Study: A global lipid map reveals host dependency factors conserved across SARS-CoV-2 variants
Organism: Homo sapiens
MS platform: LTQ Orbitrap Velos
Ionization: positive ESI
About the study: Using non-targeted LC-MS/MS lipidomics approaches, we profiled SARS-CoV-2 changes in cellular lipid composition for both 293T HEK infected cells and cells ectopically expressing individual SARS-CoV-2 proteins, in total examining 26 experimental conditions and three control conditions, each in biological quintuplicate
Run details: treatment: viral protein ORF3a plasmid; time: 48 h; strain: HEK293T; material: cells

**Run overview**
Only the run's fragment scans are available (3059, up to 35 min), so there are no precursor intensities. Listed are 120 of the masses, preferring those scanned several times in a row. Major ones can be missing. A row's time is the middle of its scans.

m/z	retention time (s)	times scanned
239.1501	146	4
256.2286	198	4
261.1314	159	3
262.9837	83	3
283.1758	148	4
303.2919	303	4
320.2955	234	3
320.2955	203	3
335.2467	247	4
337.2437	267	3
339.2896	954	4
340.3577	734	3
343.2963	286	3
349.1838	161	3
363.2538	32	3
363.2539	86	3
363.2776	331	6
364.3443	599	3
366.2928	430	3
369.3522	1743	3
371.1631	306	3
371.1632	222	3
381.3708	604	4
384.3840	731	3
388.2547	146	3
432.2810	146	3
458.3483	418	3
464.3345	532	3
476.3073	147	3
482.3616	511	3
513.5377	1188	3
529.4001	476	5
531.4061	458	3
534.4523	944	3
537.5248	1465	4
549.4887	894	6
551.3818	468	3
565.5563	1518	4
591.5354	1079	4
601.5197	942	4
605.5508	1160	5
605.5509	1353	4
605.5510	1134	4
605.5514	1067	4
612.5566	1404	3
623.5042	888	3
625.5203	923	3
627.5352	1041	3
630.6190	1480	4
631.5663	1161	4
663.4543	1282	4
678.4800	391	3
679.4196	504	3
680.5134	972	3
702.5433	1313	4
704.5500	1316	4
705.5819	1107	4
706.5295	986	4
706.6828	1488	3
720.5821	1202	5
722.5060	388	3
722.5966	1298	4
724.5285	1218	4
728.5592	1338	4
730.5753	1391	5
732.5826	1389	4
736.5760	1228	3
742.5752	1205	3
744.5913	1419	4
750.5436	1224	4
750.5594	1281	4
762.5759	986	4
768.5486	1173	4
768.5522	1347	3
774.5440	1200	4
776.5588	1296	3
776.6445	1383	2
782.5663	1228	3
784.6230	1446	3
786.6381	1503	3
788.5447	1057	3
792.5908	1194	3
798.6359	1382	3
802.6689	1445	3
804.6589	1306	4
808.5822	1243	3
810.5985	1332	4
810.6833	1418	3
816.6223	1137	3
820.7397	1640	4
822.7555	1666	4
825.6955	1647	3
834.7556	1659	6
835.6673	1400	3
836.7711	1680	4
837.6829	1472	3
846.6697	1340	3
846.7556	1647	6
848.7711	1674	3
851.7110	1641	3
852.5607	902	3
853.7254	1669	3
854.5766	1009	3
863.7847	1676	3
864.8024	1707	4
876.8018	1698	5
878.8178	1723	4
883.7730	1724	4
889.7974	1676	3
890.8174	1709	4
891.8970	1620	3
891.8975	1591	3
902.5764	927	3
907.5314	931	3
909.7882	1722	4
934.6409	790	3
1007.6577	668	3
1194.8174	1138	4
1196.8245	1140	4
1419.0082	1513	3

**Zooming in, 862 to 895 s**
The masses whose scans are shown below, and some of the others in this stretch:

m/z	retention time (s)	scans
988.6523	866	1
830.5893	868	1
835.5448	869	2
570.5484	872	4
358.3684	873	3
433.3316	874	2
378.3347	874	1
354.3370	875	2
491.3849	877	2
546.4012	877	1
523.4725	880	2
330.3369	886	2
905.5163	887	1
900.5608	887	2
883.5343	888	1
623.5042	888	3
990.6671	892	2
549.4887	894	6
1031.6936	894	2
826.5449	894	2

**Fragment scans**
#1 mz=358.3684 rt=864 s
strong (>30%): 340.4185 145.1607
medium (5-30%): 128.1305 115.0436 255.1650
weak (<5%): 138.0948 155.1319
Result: Best ion formula, uncertain: C22H48NO2+. Much of the strong signal is not assigned to this ion.

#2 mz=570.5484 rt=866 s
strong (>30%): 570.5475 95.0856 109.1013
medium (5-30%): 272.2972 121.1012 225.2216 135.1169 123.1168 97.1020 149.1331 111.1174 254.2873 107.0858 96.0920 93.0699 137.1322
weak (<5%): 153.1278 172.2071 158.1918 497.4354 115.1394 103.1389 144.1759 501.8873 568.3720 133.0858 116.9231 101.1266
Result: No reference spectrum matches. No confident formula. Low-mass fragments fit 153.1278 C10H17O+, 149.1331 C11H17+, 137.1322 C10H17+, 135.1169 C10H15+, 123.1168 C9H15+, 121.1012 C9H13+, 111.1174 C8H15+, 109.1013 C8H13+, 107.0858 C8H11+, 95.0856 C7H11+, 93.0699 C7H9+.

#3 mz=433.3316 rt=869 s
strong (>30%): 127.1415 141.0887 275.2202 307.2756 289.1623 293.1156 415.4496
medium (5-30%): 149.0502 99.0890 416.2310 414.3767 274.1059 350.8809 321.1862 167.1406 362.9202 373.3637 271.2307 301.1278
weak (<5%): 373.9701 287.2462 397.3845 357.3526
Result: Best ion formula, uncertain: C27H45O4+. This scan alone may not settle the call. Much of the strong signal is not assigned to this ion.

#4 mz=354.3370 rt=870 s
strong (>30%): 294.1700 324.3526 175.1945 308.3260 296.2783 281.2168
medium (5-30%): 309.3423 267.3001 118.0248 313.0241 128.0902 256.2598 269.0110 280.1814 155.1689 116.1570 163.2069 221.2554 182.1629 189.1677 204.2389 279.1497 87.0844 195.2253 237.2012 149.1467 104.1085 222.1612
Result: Best ion formula, uncertain: C22H44NO2+. Much of the strong signal is not assigned to this ion.

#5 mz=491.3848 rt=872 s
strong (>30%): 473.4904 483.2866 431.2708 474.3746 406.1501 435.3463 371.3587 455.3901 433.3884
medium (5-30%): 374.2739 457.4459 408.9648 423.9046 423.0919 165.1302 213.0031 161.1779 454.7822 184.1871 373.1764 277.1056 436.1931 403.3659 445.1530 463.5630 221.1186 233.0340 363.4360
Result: Ion formula C29H51N2O4+; adduct and structure open. This scan alone may not settle the call. Much of the strong signal is not assigned to this ion.

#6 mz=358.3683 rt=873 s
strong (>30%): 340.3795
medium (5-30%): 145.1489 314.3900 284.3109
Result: Best ion formula, uncertain: C22H48NO2+. Much of the strong signal is not assigned to this ion.

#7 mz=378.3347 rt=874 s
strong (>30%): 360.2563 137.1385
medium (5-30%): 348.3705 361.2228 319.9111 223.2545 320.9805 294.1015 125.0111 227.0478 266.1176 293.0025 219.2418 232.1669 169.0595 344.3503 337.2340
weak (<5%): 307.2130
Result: Ion formula C22H45NNaO2+; adduct and structure open. Another ion of the same compound would help confirm this. Much of the strong signal is not assigned to this ion.

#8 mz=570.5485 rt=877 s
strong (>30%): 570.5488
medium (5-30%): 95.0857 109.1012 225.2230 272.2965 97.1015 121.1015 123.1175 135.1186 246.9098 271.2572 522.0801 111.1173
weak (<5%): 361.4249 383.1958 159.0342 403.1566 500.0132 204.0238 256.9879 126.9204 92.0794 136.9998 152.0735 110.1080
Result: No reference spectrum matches. No confident formula. Low-mass fragments fit 123.1175 C9H15+, 121.1015 C9H13+, 111.1173 C8H15+, 109.1012 C8H13+, 97.1015 C7H13+, 95.0857 C7H11+.

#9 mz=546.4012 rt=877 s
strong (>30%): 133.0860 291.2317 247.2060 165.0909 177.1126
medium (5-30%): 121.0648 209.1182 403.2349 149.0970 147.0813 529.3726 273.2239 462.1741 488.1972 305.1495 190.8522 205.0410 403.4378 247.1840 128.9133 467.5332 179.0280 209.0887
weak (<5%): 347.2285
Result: Tentatively CCCCCCCCCc1ccc(OCCOCCOCCOCCOCCOCCOCCO)cc1 or a related isomer (C29H52O8, [M+NH4]+). Confidence 0.51.
Peak formulas, by exact mass: m/z 121.0648 C8H9O+ | m/z 147.0813 C10H11O+ | m/z 149.0970 C10H13O+ | m/z 165.0909 C10H13O2+ | m/z 209.1182 C12H17O3+ | m/z 247.2060 C17H27O+ | m/z 291.2317 C19H31O2+ | m/z 529.3726 C29H53O8+ loss of NH3
Structure candidates for C29H52O8 [M+NH4]+, most likely first: CCCCCCCCCc1ccc(OCCOCCOCCOCCOCCOCCOCCO)cc1: 21% | CCCCCCC(C)(C)c1ccc(OCCOCCOCCOCCOCCOCCOCCO)cc1: 17% | something else: 62%

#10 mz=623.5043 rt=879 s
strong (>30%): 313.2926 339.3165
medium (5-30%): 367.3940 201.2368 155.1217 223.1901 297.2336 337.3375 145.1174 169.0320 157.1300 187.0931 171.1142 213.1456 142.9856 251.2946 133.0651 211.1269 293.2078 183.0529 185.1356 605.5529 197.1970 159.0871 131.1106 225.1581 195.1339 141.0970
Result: Best ion formula, uncertain: C41H67O4+. This scan alone may not settle the call. Much of the strong signal is not assigned to this ion.

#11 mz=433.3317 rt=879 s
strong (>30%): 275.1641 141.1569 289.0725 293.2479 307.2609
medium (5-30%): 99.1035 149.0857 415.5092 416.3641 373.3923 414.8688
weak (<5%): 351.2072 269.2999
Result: Best ion formula, uncertain: C27H45O4+. Much of the strong signal is not assigned to this ion.

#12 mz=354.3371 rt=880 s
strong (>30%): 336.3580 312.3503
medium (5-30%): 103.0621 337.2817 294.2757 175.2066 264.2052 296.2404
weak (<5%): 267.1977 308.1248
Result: Best ion formula, uncertain: C22H44NO2+. Much of the strong signal is not assigned to this ion.

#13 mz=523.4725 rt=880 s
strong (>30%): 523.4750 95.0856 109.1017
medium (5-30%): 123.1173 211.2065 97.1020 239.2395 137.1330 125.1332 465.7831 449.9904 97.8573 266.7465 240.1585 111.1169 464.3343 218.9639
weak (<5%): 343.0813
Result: Best ion formula, uncertain: C33H63O4+.
Peak formulas, by exact mass: m/z 95.0856 C7H11+ | m/z 97.1020 C7H13+ | m/z 109.1017 C8H13+ | m/z 111.1169 C8H15+ | m/z 123.1173 C9H15+ | m/z 125.1332 C9H17+ | m/z 137.1330 C10H17+ | m/z 211.2065 C14H27O+ | m/z 523.4750 C33H63O4+ (precursor)

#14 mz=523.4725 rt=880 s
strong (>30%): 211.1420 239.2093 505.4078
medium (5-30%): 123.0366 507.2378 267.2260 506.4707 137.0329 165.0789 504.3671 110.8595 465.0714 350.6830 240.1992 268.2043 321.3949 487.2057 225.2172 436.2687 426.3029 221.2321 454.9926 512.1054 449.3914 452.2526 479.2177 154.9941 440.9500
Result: Ion formula C33H63O4+; adduct and structure open. This scan alone may not settle the call. Much of the strong signal is not assigned to this ion.

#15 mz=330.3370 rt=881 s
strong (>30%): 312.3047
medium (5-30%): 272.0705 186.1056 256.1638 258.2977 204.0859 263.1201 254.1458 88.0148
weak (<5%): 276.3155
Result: Best ion formula, uncertain: C20H44NO2+.

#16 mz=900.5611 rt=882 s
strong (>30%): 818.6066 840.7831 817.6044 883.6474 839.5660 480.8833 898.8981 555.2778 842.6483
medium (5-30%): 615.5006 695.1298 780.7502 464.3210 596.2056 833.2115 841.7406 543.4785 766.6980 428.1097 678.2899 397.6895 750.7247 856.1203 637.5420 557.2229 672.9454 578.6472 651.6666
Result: Best ion formula, uncertain: C47H83NO13P+. This scan alone may not settle the call. Much of the strong signal is not assigned to this ion.

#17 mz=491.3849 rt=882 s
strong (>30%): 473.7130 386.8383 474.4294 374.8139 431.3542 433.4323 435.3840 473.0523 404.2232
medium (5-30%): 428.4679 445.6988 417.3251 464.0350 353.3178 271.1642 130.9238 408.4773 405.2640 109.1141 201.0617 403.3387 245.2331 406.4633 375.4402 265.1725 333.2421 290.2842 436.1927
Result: Best ion formula, uncertain: C29H51N2O4+. This scan alone may not settle the call. Much of the strong signal is not assigned to this ion.

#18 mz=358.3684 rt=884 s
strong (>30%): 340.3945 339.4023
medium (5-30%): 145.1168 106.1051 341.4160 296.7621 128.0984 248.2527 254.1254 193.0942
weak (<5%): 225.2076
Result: Best ion formula, uncertain: C22H48NO2+.

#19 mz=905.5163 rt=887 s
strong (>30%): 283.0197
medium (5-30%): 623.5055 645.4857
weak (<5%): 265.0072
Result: [M+Na]+ of PI 38:6, C47H79O13P. Confidence 0.97.
Peak formulas, by exact mass: m/z 283.0197 C6H13NaO9P+ | m/z 623.5055 C41H67O4+

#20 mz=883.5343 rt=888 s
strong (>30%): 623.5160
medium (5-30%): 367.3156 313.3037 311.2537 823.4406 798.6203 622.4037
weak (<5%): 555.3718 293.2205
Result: Appears at about the same time as scan 19, and the two masses fit one molecule, C47H79O13P, as [M+Na]+ there and [M+H]+ here. A weak lead: PI 38:6, C47H79O13P, [M+H]+. Confidence 0.58.
Peak formulas, by exact mass: m/z 623.5160 C38H72O4P+

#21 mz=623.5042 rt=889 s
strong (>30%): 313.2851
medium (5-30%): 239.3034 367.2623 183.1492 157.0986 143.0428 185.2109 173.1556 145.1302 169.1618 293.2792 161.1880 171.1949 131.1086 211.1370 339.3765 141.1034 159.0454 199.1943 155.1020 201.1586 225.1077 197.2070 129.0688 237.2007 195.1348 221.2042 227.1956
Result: Ion formula C41H67O4+; adduct and structure open. This scan alone may not settle the call. Much of the strong signal is not assigned to this ion.

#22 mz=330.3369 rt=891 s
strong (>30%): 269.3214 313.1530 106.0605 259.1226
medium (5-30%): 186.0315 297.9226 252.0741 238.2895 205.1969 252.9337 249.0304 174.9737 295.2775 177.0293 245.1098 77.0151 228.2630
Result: Ion formula C20H44NO2+; adduct and structure open. Much of the strong signal is not assigned to this ion.

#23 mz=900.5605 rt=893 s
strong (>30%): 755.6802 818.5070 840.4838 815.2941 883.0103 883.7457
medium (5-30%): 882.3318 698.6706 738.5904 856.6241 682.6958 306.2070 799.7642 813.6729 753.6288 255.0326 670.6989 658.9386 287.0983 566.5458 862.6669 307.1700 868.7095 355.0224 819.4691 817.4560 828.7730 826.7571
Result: Comes out with scan 19, and together they fit one molecule, C47H79O13P, as [M+Na]+ there and [M+NH4]+ here. The ion is then C47H83NO13P+.

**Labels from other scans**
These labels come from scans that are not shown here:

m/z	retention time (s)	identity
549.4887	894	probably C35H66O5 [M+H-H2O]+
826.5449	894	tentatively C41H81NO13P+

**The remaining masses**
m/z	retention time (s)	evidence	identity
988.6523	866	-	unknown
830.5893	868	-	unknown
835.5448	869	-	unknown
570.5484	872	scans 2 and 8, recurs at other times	unknown (perhaps background, or a peak's tail)
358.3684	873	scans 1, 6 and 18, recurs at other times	tentatively C22H48NO2+ (the spectrum may be mixed) (perhaps background, or a peak's tail)
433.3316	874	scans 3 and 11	tentatively C27H45O4+ (the spectrum may be mixed)
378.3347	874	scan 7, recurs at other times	probably C22H45NNaO2+ (the spectrum may be mixed) (perhaps background, or a peak's tail)
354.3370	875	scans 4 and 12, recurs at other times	tentatively C22H44NO2+ (the spectrum may be mixed) (perhaps background, or a peak's tail)
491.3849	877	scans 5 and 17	probably C29H51N2O4+ (the spectrum may be mixed)
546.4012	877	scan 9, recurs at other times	tentatively CCCCCCCCCc1ccc(OCCOCCOCCOCCOCCOCCOCCO)cc1 or an isomer, C29H52O8 [M+NH4]+, usually a lab contaminant (perhaps background, or a peak's tail)
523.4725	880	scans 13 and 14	tentatively C33H63O4+
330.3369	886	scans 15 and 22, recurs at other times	tentatively C20H44NO2+ (perhaps background, or a peak's tail)
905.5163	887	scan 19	PI 38:6, C47H79O13P [M+Na]+
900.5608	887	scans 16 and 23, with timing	probably [M+NH4]+ of the molecule that gives 905.5163 (PI 38:6)
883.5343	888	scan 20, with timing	probably [M+H]+ of the molecule that gives 905.5163 (PI 38:6)
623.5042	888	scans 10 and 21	tentatively C41H67O4+ (the spectrum may be mixed)
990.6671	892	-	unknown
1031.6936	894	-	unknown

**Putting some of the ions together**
- At 887 s, 3 masses probably come from one molecule, PI 38:6 (C47H79O13P): 905.5163 [M+Na]+, 883.5343 [M+H]+ and 900.5608 [M+NH4]+.